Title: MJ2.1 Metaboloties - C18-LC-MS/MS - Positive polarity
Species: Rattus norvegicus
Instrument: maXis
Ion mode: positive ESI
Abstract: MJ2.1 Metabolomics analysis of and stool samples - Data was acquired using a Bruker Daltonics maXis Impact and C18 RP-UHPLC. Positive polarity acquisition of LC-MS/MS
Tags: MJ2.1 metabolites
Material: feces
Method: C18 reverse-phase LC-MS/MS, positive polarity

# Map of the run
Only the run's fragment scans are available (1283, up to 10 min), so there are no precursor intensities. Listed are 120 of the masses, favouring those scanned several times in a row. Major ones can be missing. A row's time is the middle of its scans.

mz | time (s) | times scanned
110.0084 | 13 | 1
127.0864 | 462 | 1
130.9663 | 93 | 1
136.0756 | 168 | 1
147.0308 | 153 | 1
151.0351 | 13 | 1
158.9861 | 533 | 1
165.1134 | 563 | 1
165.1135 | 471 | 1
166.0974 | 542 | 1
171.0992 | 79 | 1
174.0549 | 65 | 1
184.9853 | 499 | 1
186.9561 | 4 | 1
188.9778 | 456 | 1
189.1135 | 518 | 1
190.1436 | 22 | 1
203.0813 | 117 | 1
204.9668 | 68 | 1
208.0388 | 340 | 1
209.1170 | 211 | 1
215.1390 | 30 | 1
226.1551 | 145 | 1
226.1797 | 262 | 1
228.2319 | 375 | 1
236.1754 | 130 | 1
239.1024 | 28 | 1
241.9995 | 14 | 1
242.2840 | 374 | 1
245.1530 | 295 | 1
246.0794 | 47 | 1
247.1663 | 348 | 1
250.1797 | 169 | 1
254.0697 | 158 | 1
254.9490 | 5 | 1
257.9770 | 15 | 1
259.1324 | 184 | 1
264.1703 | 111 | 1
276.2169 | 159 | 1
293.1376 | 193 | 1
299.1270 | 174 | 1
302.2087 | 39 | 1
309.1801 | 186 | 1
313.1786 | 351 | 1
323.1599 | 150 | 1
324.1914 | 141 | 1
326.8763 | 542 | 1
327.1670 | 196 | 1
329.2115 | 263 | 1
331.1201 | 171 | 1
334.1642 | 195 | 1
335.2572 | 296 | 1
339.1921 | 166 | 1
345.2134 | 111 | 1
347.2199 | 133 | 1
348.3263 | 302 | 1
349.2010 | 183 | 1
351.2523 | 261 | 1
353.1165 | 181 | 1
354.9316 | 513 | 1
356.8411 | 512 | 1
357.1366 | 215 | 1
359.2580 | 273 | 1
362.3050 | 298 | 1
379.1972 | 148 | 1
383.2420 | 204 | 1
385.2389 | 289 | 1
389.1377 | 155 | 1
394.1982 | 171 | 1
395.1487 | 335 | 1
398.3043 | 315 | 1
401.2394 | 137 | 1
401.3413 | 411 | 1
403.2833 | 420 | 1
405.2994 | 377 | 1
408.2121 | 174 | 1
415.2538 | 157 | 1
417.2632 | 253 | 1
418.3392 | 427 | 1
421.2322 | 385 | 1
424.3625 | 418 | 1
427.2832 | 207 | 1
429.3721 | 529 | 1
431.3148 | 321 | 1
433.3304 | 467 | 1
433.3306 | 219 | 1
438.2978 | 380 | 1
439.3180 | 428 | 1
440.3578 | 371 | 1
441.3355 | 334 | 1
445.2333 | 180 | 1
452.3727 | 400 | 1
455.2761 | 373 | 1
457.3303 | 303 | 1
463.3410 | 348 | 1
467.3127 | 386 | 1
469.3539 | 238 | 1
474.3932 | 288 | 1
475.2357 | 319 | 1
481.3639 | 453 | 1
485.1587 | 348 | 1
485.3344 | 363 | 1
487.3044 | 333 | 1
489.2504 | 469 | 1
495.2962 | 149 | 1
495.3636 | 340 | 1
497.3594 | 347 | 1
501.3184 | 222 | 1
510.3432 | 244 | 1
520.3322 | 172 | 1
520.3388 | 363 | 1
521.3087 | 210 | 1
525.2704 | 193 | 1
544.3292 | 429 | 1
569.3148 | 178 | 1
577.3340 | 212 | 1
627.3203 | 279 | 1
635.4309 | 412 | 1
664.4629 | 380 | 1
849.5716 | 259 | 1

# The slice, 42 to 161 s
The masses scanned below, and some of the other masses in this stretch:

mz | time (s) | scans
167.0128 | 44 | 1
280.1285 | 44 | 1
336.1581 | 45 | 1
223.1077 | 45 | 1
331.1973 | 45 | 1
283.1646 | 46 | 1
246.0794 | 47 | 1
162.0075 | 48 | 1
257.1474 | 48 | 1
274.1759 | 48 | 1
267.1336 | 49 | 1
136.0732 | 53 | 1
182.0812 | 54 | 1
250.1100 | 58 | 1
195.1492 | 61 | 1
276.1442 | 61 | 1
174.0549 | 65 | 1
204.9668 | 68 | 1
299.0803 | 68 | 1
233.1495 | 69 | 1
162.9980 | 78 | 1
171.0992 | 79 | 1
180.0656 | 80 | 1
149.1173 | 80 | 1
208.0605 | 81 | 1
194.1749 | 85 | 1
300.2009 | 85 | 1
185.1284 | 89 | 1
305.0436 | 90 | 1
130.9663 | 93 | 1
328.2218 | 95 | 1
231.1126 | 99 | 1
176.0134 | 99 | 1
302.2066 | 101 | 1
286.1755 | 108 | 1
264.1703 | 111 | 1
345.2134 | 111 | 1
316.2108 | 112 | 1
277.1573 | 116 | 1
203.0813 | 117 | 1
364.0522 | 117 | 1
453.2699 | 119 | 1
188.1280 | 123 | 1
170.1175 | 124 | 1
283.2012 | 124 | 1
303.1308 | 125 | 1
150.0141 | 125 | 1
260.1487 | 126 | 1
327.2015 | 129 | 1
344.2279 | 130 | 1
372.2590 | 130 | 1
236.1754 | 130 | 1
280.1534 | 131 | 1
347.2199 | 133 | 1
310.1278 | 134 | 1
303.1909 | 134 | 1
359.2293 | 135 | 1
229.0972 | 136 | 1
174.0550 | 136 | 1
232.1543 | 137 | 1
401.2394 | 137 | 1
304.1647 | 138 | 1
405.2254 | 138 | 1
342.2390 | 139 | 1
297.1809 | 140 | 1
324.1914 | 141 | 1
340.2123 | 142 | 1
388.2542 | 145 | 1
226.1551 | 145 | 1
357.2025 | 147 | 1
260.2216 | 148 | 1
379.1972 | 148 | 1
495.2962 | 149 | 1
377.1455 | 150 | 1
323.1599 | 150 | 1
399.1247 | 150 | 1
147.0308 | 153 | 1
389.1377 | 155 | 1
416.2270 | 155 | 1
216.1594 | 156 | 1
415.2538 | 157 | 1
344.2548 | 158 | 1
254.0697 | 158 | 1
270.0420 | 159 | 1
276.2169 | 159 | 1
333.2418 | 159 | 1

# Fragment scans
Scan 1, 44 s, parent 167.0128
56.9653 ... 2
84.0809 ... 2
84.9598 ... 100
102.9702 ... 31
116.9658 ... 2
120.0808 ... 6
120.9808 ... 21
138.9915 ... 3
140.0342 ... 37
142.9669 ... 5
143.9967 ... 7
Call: Reads as calcium adduct ion (CaC5H7N2O2+). Estimated probability 0.86.

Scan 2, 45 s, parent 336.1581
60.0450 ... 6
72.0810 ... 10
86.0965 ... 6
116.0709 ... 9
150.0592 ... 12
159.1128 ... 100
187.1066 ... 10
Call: [M+H]+ of C13H25N3O5S; a weak lead is Ser-Val-Met, CSCCC(NC(=O)C(NC(=O)C(N)CO)C(C)C)C(=O)O or something close to it. Estimated probability 0.62.
Fragment ions: 60.0450: C2H6NO+ | 72.0810: C4H10N+ | 86.0965: C5H12N+ | 116.0709: C5H10NO2+ | 150.0592: C5H12NO2S+ (C8H14N2O3 lost) | 159.1128: C7H15N2O2+ (C6H11NO3S lost)

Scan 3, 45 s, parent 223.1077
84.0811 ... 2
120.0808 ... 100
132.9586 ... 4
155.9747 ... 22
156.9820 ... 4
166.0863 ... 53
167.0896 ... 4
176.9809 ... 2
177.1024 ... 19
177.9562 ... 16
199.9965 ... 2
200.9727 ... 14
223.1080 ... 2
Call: Likely Glycyl-phenylalanine, NCC(=O)NC(Cc1ccccc1)C(=O)O or a close isomer (C11H14N2O3, [M+H]+). Estimated probability 0.88.
Fragment ions: 120.0808: C8H10N+ (C3H5NO3 lost) | 166.0863: C9H12NO2+ (C2H3NO lost) | 177.1024: C10H13N2O+ (CH2O2 lost) | 223.1080: precursor

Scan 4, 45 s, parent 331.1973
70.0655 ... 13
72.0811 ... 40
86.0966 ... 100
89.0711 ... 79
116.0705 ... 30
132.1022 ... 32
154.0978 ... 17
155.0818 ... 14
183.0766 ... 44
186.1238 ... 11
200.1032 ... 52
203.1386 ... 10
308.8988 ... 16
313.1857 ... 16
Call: C14H27N4O5+; most likely C14H26N4O5 as [M+H]+. No structure assigned. Estimated probability 0.97.
Fragment ions: 70.0655: C4H8N+ | 72.0811: C4H10N+ | 86.0966: C5H12N+ | 89.0711: C3H9N2O+ | 116.0705: C5H10NO2+ | 132.1022: C6H14NO2+ (C8H13N3O3 lost) | 154.0978: C7H12N3O+ (C7H15NO4 lost) | 155.0818: C7H11N2O2+ (C7H16N2O3 lost) | 183.0766: C8H11N2O3+ (C6H16N2O2 lost) | 186.1238: C8H16N3O2+ (C6H11NO3 lost) | 200.1032: C8H14N3O3+ (C6H13NO2 lost) | 203.1386: C9H19N2O3+ (C5H8N2O2 lost) | 313.1857: C14H25N4O4+ (H2O lost)

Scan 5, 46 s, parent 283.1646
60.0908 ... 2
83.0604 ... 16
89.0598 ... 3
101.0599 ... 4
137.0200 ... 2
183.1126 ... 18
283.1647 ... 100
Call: Tentative composition C14H23N2O4+. Estimated probability 0.62.
Fragment ions: 83.0604: C4H7N2+ | 101.0599: C5H9O2+ (C9H14N2O2 lost) | 183.1126: C9H15N2O2+ (C5H8O2 lost) | 283.1647: precursor
Chance of each structure for C14H23N2O4 [M]+: Cc1n(CCCCC(=O)O)cc[n+]1CCCCC(=O)O (in silico) (0.16) | other (0.84)

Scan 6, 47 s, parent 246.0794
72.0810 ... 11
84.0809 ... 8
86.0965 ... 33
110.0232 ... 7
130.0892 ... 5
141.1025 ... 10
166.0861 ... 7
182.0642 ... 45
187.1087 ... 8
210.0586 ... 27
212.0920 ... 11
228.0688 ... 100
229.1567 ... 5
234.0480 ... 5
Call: C10H16NO4S+; most likely C10H15NO4S as [M+H]+. No structure assigned. Estimated probability 0.76.
Fragment ions: 72.0810: C4H10N+ (C6H6O4S lost) | 84.0809: C5H10N+ (C5H6O4S lost) | 86.0965: C5H12N+ (C5H4O4S lost) | 110.0232: C5H4NO2+ (C5H12O2S lost) | 166.0861: C9H12NO2+ (CH4O2S lost) | 182.0642: C9H12NOS+ (CH2O2 + H2O lost) | 210.0586: C10H12NO2S+ (2 H2O lost) | 212.0920: C10H14NO4+ (H2S lost) | 228.0688: C10H14NO3S+ (H2O lost)

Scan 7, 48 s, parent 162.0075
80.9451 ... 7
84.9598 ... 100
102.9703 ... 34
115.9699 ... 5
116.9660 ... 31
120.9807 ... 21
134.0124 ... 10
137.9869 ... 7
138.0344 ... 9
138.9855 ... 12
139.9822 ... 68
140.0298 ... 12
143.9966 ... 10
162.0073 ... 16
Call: Reads as inorganic or metal-containing ion. Estimated probability 0.80.

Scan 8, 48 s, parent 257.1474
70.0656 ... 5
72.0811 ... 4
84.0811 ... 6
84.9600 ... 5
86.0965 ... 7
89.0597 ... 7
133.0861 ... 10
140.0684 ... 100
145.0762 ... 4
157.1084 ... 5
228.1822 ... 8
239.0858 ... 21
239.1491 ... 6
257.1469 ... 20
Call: Tentative composition C10H22N2NaO4+. A better scan would help confirm this. Estimated probability 0.82.
Fragment ions: 70.0656: C4H8N+ (C6H14NNaO4 lost) | 72.0811: C4H10N+ (C6H12NNaO4 lost) | 84.0811: C5H10N+ (C5H12NNaO4 lost) | 86.0965: C5H12N+ (C5H10NNaO4 lost) | 89.0597: C4H9O2+ (C6H13N2NaO2 lost) | 133.0861: C6H13O3+ (C4H9N2NaO lost) | 140.0684: C5H11NNaO2+ (C5H11NO2 lost) | 257.1469: precursor

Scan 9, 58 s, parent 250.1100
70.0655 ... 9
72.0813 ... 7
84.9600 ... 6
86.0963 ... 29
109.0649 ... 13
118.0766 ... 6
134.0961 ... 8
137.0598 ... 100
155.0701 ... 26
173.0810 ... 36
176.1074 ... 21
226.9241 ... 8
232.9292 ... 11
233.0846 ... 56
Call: Ion formula C10H20NO4S+; adduct and structure open. Estimated probability 0.98.
Fragment ions: 109.0649: C7H9O+ | 137.0598: C8H9O2+ | 155.0701: C8H11O3+ | 173.0810: C8H13O4+ (C2H7NS lost) | 233.0846: C10H17O4S+ (NH3 lost)

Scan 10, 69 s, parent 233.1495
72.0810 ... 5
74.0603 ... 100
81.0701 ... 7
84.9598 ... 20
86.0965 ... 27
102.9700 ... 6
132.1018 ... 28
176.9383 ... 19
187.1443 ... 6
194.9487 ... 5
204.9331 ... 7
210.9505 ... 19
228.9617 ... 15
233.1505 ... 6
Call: C10H21N2O4+; most likely C10H20N2O4 as [M+H]+. No structure assigned. Estimated probability 0.98. Likely class: Carboxylic acids and derivatives.
Fragment ions: 72.0810: C4H10N+ (C6H11NO4 lost) | 74.0603: C3H8NO+ (C7H13NO3 lost) | 81.0701: C6H9+ (C4H12N2O4 lost) | 86.0965: C5H12N+ (C5H9NO4 lost) | 132.1018: C6H14NO2+ (C4H7NO2 lost) | 187.1443: C9H19N2O2+ (CH2O2 lost) | 233.1505: precursor
Chance of each structure for C10H20N2O4 [M+H]+: Threonylleucine, CC(C)CC(NC(=O)C(N)C(C)O)C(=O)O (0.17) | Thr-Ile, CCC(C)C(NC(=O)C(N)C(C)O)C(=O)O (0.08) | other (0.75)

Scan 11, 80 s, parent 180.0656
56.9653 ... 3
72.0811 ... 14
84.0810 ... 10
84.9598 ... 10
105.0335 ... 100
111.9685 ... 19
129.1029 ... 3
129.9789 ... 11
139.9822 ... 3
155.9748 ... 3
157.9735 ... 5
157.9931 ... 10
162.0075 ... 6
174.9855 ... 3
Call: Ion formula C9H10NO3+; adduct and structure open. Estimated probability 1.00.
Fragment ions: 105.0335: C7H5O+ (C2H5NO2 lost)

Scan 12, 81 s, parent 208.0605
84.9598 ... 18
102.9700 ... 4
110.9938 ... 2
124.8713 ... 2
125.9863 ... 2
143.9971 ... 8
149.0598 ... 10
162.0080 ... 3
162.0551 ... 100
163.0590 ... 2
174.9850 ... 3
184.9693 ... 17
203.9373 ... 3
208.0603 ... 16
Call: Reads as calcium adduct ion (CaC4H14N3O4+). Estimated probability 0.60.

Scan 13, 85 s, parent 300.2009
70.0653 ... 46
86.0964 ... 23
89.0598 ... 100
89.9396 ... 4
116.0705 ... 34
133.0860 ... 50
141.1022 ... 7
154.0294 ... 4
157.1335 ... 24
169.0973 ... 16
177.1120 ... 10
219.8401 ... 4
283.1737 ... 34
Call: Ion formula C12H30NO7+; adduct and structure open. Estimated probability 1.00. Likely class: Organooxygen compounds.
Fragment ions: 89.0598: C4H9O2+ | 133.0860: C6H13O3+ | 283.1737: C12H27O7+ (NH3 lost)

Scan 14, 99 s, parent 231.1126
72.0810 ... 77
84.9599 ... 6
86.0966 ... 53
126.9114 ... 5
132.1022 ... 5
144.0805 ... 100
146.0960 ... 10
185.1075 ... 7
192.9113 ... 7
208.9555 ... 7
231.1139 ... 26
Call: C13H15N2O2+; most likely C13H14N2O2 as [M+H]+. No structure assigned. Estimated probability 0.95.
Fragment ions: 72.0810: C4H10N+ (C9H5NO2 lost) | 144.0805: C10H10N+ (C3H5NO2 lost) | 146.0960: C10H12N+ (C3H3NO2 lost) | 185.1075: C12H13N2+ (CH2O2 lost) | 231.1139: precursor
Chance of each structure for C13H14N2O2 [M+H]+: CN1Cc2[nH]c3ccccc3c2CC1C(=O)O (0.15) | Cc1cccc2c3c([nH]c12)CNC(C(=O)O)C3 (0.06) | Cc1ccc2[nH]c3c(c2c1)CC(C(=O)O)NC3 (0.05) | other (0.74)

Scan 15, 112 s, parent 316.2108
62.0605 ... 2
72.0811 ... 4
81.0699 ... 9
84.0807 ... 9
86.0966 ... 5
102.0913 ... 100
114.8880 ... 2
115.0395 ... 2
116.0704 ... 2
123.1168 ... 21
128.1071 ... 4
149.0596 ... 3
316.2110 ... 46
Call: C16H30NO5+; most likely C16H29NO5 as [M+H]+. No structure assigned. Estimated probability 0.97.
Fragment ions: 81.0699: C6H9+ | 84.0807: C5H10N+ | 86.0966: C5H12N+ | 102.0913: C5H12NO+ | 123.1168: C9H15+ (C7H15NO5 lost) | 316.2110: precursor
Chance of each structure for C16H29NO5 [M+H]+: COC(=O)CCC(=O)OCCN1C(C)(C)CC(O)CC1(C)C (0.10) | CC1(C)CC(OC(=O)CCCC(=O)O)CC(C)(C)N1CCO (in silico) (0.04) | COC(=O)CCC(=O)OC1CC(C)(C)N(CCO)C(C)(C)C1 (in silico) (0.04) | other (0.82)

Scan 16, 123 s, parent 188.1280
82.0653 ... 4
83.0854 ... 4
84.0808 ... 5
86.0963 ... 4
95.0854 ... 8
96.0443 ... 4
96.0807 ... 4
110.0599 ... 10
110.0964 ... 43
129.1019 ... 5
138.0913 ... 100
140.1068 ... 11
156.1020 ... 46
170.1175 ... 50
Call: Level 3: related to the [M+H]+ ion of prima-1, O=C1C2CCN(CC2)C1(CO)CO, with +H2 (+2.0157 Da). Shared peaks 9, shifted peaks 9. That gives C9H17NO3 ([M+H]+). Treat the relationship as a lead only.
Fragment ions: 82.0653: C5H8N+ (C4H10O3 lost) | 83.0854: C6H11+ (C3H7NO3 lost) | 84.0808: C5H10N+ (C4H8O3 lost) | 86.0963: C5H12N+ (C4H6O3 lost) | 95.0854: C7H11+ (C2H7NO3 lost) | 96.0807: C6H10N+ (C3H8O3 lost) | 110.0599: C6H8NO+ | 110.0964: C7H12N+ (C2H6O3 lost) | 138.0913: C8H12NO+ | 140.1068: C8H14NO+ (CH4O2 lost) | 156.1020: C8H14NO2+ (CH4O lost) | 170.1175: C9H16NO2+ (H2O lost)

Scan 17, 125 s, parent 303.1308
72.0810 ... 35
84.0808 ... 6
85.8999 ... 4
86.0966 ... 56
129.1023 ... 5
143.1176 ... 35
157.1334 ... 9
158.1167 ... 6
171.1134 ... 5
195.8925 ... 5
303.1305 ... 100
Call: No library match. No confident formula. Low-mass fragments fit 157.1334 C8H17N2O+, 129.1023 C6H13N2O+, 86.0966 C5H12N+, 84.0808 C5H10N+, 72.0810 C4H10N+.

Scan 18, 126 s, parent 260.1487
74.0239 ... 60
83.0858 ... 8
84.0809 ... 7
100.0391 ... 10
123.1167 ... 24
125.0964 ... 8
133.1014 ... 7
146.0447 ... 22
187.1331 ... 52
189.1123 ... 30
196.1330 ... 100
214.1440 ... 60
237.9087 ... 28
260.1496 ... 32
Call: C12H22NO5+; most likely C12H21NO5 as [M+H]+. No structure assigned. Estimated probability 0.96.
Fragment ions: 74.0239: C2H4NO2+ (C10H18O3 lost) | 83.0858: C6H11+ (C6H11NO5 lost) | 84.0809: C5H10N+ (C7H12O5 lost) | 100.0391: C4H6NO2+ (C8H16O3 lost) | 123.1167: C9H15+ (C3H7NO5 lost) | 125.0964: C8H13O+ (C4H9NO4 lost) | 133.1014: C10H13+ | 146.0447: C5H8NO4+ (C7H14O lost) | 187.1331: C10H19O3+ (C2H3NO2 lost) | 189.1123: C9H17O4+ (C3H5NO lost) | 196.1330: C11H18NO2+ (CH2O2 + H2O lost) | 214.1440: C11H20NO3+ (CH2O2 lost) | 260.1496: precursor

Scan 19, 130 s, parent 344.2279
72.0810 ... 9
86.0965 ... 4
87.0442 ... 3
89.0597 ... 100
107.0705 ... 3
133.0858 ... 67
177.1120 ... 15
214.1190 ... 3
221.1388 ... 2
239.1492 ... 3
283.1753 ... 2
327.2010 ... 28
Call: heptaethylene glycol, OCCOCCOCCOCCOCCOCCOCCO; C14H30O8, [M+NH4]+. No standard was run. Estimated probability 0.96.
Fragment ions: 89.0597: C4H9O2+ (*CCOCCO) | 133.0858: C6H13O3+ (*CCOCCOCCO) | 177.1120: C8H17O4+ (*CCOCCOCCOCCO) | 327.2010: C14H31O8+ (NH3 lost)
Chance of each structure for C14H30O8 [M+NH4]+: heptaethylene glycol, OCCOCCOCCOCCOCCOCCOCCO (0.96) | other (0.04)

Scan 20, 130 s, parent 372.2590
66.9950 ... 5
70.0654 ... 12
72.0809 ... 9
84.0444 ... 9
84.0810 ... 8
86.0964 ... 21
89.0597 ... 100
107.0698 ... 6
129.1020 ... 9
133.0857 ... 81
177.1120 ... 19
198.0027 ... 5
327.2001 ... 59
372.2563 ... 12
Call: Tentative composition C16H38NO8+. Estimated probability 0.87.
Fragment ions: 89.0597: C4H9O2+ | 107.0698: C4H11O3+ | 133.0857: C6H13O3+ | 177.1120: C8H17O4+ | 327.2001: C14H31O8+ (C2H7N lost) | 372.2563: precursor

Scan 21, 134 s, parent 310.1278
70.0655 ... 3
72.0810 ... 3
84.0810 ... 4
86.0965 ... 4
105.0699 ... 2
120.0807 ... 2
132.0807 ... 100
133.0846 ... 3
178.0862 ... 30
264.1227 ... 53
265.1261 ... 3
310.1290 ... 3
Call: Formula C15H19NO6 ([M+H]+), rings plus double bonds: 7. No structure assigned.
Fragment ions: 132.0807: C9H10N+ (C6H10O6 lost) | 178.0862: C10H12NO2+ (C5H8O4 lost) | 264.1227: C14H18NO4+ (CH2O2 lost) | 310.1290: precursor

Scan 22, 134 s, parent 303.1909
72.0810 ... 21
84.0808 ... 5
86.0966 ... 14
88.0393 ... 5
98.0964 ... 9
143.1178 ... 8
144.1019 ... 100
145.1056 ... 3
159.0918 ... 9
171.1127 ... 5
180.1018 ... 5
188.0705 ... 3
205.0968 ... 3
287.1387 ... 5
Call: C14H27N2O5+; most likely C14H26N2O5 as [M+H]+. No structure assigned. Estimated probability 0.93.
Fragment ions: 72.0810: C4H10N+ | 84.0808: C5H10N+ | 86.0966: C5H12N+ | 88.0393: C3H6NO2+ | 98.0964: C6H12N+ | 143.1178: C7H15N2O+ (C7H12O4 lost) | 144.1019: C7H14NO2+ (C7H13NO3 lost) | 159.0918: C10H11N2+ | 171.1127: C8H15N2O2+ (C6H12O3 lost)

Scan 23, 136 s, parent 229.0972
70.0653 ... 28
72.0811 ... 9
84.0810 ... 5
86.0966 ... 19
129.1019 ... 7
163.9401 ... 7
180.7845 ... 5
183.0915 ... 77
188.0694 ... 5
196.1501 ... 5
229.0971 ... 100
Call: C13H13N2O2+; most likely C13H12N2O2 as [M+H]+. No structure assigned. Estimated probability 0.90.
Fragment ions: 70.0653: C4H8N+ (C9H5NO2 lost) | 183.0915: C12H11N2+ (CH2O2 lost) | 229.0971: precursor
Chance of each structure for C13H12N2O2 [M+H]+: 1,4,5,10-tetrahydrophenazine-1-carboxylic acid, O=C(O)C1C=CCC2=C1Nc1ccccc1N2 (0.21) | CC1=NC(C(=O)O)Cc2c1[nH]c1ccccc21 (0.10) | other (0.69)

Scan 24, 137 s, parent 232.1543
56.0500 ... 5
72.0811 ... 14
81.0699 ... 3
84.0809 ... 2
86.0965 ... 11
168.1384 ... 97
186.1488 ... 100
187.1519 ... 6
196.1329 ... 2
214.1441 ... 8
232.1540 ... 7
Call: Ion formula C11H22NO4+; adduct and structure open. Estimated probability 1.00. Likely class: Carboxylic acids and derivatives.
Fragment ions: 56.0500: C3H6N+ (C8H16O4 lost) | 72.0811: C4H10N+ (C7H12O4 lost) | 86.0965: C5H12N+ (C6H10O4 lost) | 168.1384: C10H18NO+ (CH2O2 + H2O lost) | 186.1488: C10H20NO2+ (CH2O2 lost) | 214.1441: C11H20NO3+ (H2O lost) | 232.1540: precursor

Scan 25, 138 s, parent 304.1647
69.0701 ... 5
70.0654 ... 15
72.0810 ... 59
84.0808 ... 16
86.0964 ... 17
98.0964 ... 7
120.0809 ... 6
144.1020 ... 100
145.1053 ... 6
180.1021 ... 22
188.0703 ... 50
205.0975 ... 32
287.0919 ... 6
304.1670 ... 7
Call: [M+H]+ of C16H21N3O3; a weak lead is Val-trp, CC(C)C(N)C(=O)NC(Cc1c[nH]c2ccccc12)C(=O)O or something close to it. Estimated probability 0.60.
Fragment ions: 69.0701: C5H9+ | 70.0654: C4H8N+ | 72.0810: C4H10N+ | 84.0808: C5H10N+ | 86.0964: C5H12N+ | 98.0964: C6H12N+ | 120.0809: C8H10N+ (C8H12N2O3 lost) | 144.1020: C7H14NO2+ (C9H8N2O lost) | 180.1021: C10H14NO2+ (C6H8N2O lost) | 188.0703: C11H10NO2+ (C5H12N2O lost) | 205.0975: C11H13N2O2+ (C5H9NO lost) | 304.1670: precursor

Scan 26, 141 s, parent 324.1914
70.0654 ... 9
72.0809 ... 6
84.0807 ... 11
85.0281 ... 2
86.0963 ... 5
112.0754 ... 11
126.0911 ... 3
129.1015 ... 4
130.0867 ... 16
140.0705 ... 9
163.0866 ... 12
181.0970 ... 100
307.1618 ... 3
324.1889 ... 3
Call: Formula only (level 4): C16H25N3O4, [M+H]+.
Fragment ions: 70.0654: C4H8N+ | 72.0809: C4H10N+ | 84.0807: C5H10N+ | 86.0963: C5H12N+ | 112.0754: C6H10NO+ | 129.1015: C6H13N2O+ (C10H13NO3 lost) | 130.0867: C6H12NO2+ (C10H14N2O2 lost) | 140.0705: C7H10NO2+ (C9H16N2O2 lost) | 163.0866: C9H11N2O+ (C7H15NO3 lost) | 181.0970: C9H13N2O2+ (C7H13NO2 lost) | 324.1889: precursor

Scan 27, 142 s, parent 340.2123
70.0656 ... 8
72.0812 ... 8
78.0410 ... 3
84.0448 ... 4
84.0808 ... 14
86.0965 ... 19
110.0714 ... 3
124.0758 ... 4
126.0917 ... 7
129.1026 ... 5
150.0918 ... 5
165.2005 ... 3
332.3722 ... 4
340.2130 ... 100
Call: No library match. Candidate ion formulas, none certain: C19H26N5O+ 0.57; C18H30NO5+ 0.42. The first would be C19H25N5O as [M+H]+. If C19H26N5O+: fragment formulas: 150.0918 C9H12NO+, 129.1026 C6H13N2O+, 126.0917 C7H12NO+, 124.0758 C7H10NO+, 110.0714 C5H8N3+, 86.0965 C5H12N+, 84.0808 C5H10N+, 84.0448 C4H6NO+, 72.0812 C4H10N+, 70.0656 C4H8N+.

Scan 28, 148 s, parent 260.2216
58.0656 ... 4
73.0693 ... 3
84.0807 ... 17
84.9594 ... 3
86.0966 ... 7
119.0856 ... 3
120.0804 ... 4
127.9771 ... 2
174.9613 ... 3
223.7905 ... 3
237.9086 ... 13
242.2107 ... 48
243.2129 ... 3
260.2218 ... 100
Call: Ion formula C14H30NO3+; adduct and structure open. Estimated probability 0.96.
Fragment ions: 58.0656: C3H8N+ | 84.0807: C5H10N+ (C9H20O3 lost) | 86.0966: C5H12N+ (C9H18O3 lost) | 119.0856: C9H11+ | 120.0804: C8H10N+ | 242.2107: C14H28NO2+ (H2O lost) | 260.2218: precursor

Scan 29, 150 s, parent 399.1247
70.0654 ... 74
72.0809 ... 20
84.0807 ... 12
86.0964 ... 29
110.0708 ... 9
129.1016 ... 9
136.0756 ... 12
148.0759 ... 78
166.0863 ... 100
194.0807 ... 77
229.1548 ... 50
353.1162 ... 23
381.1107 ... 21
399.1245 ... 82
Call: Ion C13H23N2O12+; neutral C13H22N2O12, RDBE 4; structure open.
Fragment ions: 70.0654: C4H8N+ | 72.0809: C4H10N+ | 84.0807: C5H10N+ | 86.0964: C5H12N+ | 129.1016: C6H13N2O+ | 136.0756: C8H10NO+ | 148.0759: C9H10NO+ | 166.0863: C9H12NO2+ | 194.0807: C10H12NO3+ | 399.1245: precursor

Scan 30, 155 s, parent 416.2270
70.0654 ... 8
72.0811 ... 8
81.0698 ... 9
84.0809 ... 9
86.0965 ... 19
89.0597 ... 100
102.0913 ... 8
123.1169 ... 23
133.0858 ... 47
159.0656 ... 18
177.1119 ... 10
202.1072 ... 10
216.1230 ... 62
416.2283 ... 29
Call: C20H34NO8+; most likely C20H33NO8 as [M+H]+. No structure assigned. Estimated probability 0.91.
Fragment ions: 70.0654: C4H8N+ | 72.0811: C4H10N+ | 81.0698: C6H9+ | 84.0809: C5H10N+ | 86.0965: C5H12N+ | 89.0597: C4H9O2+ | 102.0913: C5H12NO+ | 123.1169: C9H15+ | 133.0858: C6H13O3+ | 159.0656: C7H11O4+ | 177.1119: C8H17O4+ | 202.1072: C9H16NO4+ | 216.1230: C10H18NO4+ | 416.2283: precursor

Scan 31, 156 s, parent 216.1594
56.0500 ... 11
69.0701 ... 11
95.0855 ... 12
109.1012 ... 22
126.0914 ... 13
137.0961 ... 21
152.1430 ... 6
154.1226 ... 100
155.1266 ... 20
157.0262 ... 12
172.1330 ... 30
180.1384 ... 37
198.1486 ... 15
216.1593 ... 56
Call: C11H22NO3+; most likely C11H21NO3 as [M+H]+. No structure assigned. Estimated probability 0.73.
Fragment ions: 56.0500: C3H6N+ (C8H16O3 lost) | 69.0701: C5H9+ (C6H13NO3 lost) | 95.0855: C7H11+ (C4H11NO3 lost) | 109.1012: C8H13+ (C3H9NO3 lost) | 126.0914: C7H12NO+ (C4H10O2 lost) | 137.0961: C9H13O+ | 152.1430: C10H18N+ (CH2O2 + H2O lost) | 154.1226: C9H16NO+ (C2H6O2 lost) | 172.1330: C9H18NO2+ (C2H4O lost) | 180.1384: C11H18NO+ (2 H2O lost) | 198.1486: C11H20NO2+ (H2O lost) | 216.1593: precursor

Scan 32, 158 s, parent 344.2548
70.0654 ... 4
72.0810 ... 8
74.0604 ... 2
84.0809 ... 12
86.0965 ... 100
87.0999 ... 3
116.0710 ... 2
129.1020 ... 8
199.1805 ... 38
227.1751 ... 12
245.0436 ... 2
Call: C17H34N3O4+; most likely C17H33N3O4 as [M+H]+. No structure assigned. Estimated probability 0.97.
Fragment ions: 70.0654: C4H8N+ | 72.0810: C4H10N+ | 84.0809: C5H10N+ | 86.0965: C5H12N+ | 129.1020: C6H13N2O+ | 199.1805: C11H23N2O+ (C6H11NO3 lost) | 227.1751: C12H23N2O2+ (C5H11NO2 lost)

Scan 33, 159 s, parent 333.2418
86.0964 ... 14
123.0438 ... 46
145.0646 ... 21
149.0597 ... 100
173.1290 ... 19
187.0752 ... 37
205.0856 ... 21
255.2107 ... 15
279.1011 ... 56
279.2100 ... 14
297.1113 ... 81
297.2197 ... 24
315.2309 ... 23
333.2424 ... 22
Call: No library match. No confident formula. Mass differences fit H2O to 315.2309, 3 H2O to 279.2100. Low-mass fragments fit 123.0438 C7H7O2+, 86.0964 C5H12N+.

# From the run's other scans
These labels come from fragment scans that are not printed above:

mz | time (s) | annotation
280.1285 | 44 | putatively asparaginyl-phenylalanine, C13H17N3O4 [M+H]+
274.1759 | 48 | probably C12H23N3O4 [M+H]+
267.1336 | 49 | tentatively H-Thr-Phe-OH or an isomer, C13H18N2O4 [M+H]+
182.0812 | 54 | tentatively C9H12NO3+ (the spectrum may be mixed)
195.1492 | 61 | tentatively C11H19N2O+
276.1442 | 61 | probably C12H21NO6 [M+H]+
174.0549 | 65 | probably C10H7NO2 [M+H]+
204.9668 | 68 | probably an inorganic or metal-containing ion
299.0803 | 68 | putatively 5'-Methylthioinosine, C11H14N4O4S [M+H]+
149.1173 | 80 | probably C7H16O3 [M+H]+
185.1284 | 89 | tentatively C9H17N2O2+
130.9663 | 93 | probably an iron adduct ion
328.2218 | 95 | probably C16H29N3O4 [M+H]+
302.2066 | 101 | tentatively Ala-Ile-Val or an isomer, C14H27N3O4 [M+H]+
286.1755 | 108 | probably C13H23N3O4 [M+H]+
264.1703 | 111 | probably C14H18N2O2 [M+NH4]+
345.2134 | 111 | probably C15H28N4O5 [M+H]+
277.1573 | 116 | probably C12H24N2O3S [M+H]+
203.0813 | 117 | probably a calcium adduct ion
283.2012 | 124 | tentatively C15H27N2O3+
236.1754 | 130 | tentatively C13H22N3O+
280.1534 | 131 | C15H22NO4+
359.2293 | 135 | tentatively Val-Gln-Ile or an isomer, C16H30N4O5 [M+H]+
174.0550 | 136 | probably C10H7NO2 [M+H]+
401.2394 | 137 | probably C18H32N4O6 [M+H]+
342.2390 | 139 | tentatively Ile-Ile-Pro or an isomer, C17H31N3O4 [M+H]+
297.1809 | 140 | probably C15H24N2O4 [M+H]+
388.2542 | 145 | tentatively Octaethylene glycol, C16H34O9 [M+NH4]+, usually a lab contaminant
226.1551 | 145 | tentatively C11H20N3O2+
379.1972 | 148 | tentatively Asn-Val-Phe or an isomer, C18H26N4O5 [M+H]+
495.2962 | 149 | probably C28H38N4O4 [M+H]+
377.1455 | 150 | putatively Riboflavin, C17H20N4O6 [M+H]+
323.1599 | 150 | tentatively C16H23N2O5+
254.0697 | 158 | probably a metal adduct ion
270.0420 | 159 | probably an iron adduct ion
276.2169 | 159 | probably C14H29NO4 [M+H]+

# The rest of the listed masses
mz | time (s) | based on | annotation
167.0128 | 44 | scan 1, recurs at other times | probably a calcium adduct ion (perhaps background, or a peak's tail)
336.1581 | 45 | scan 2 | tentatively Ser-Val-Met or an isomer, C13H25N3O5S [M+H]+
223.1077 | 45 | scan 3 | likely Glycyl-phenylalanine or an isomer, C11H14N2O3 [M+H]+
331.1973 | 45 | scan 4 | probably C14H26N4O5 [M+H]+
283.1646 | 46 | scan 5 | tentatively C14H23N2O4+
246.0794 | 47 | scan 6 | probably C10H15NO4S [M+H]+
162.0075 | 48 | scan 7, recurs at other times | probably an inorganic or metal-containing ion (perhaps background, or a peak's tail)
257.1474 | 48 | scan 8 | tentatively C10H22N2NaO4+
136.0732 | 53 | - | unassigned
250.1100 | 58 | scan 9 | C10H20NO4S+
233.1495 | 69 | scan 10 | probably C10H20N2O4 [M+H]+
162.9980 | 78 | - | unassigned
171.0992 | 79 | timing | probably [M+Na]+ of the molecule that gives 149.1173 (C7H16O3)
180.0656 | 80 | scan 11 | C9H10NO3+
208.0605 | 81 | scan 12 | probably a calcium adduct ion
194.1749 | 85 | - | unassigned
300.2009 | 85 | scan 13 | C12H30NO7+
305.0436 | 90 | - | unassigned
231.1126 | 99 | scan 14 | probably C13H14N2O2 [M+H]+
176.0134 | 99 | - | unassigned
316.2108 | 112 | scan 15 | probably C16H29NO5 [M+H]+
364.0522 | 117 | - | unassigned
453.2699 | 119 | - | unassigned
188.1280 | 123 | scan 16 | probably C9H17NO3 [M+H]+
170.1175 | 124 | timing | probably [M+H-H2O]+ of the molecule that gives 188.1280 (C9H17NO3)
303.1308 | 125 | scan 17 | unassigned
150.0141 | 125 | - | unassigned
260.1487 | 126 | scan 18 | probably C12H21NO5 [M+H]+
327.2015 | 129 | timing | probably [M+H]+ of the molecule that gives 344.2279 (heptaethylene glycol), usually a lab contaminant
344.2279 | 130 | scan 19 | heptaethylene glycol, C14H30O8 [M+NH4]+, usually a lab contaminant
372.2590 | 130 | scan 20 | tentatively C16H38NO8+
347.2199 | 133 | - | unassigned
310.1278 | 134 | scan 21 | probably C15H19NO6 [M+H]+
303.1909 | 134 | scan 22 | probably C14H26N2O5 [M+H]+
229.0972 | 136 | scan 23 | probably C13H12N2O2 [M+H]+
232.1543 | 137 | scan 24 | C11H22NO4+
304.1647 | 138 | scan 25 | tentatively Val-trp or an isomer, C16H21N3O3 [M+H]+
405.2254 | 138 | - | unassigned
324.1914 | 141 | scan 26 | probably C16H25N3O4 [M+H]+
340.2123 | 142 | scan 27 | unassigned
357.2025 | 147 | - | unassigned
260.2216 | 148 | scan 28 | C14H30NO3+
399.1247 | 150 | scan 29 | C13H23N2O12+
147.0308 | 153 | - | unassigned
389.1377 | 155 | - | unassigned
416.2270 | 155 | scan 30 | probably C20H33NO8 [M+H]+
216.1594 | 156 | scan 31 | probably C11H21NO3 [M+H]+
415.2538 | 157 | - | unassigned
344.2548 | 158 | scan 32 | probably C17H33N3O4 [M+H]+
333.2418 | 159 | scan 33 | unassigned

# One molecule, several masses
- At 80 s, 2 masses probably come from one molecule, C7H16O3: 149.1173 [M+H]+ and 171.0992 [M+Na]+.
- At 123 s, 2 masses probably come from one molecule, C9H17NO3: 188.1280 [M+H]+ and 170.1175 [M+H-H2O]+.
- At 130 s, 2 masses probably come from one molecule, heptaethylene glycol (C14H30O8), usually a lab contaminant: 344.2279 [M+NH4]+ and 327.2015 [M+H]+.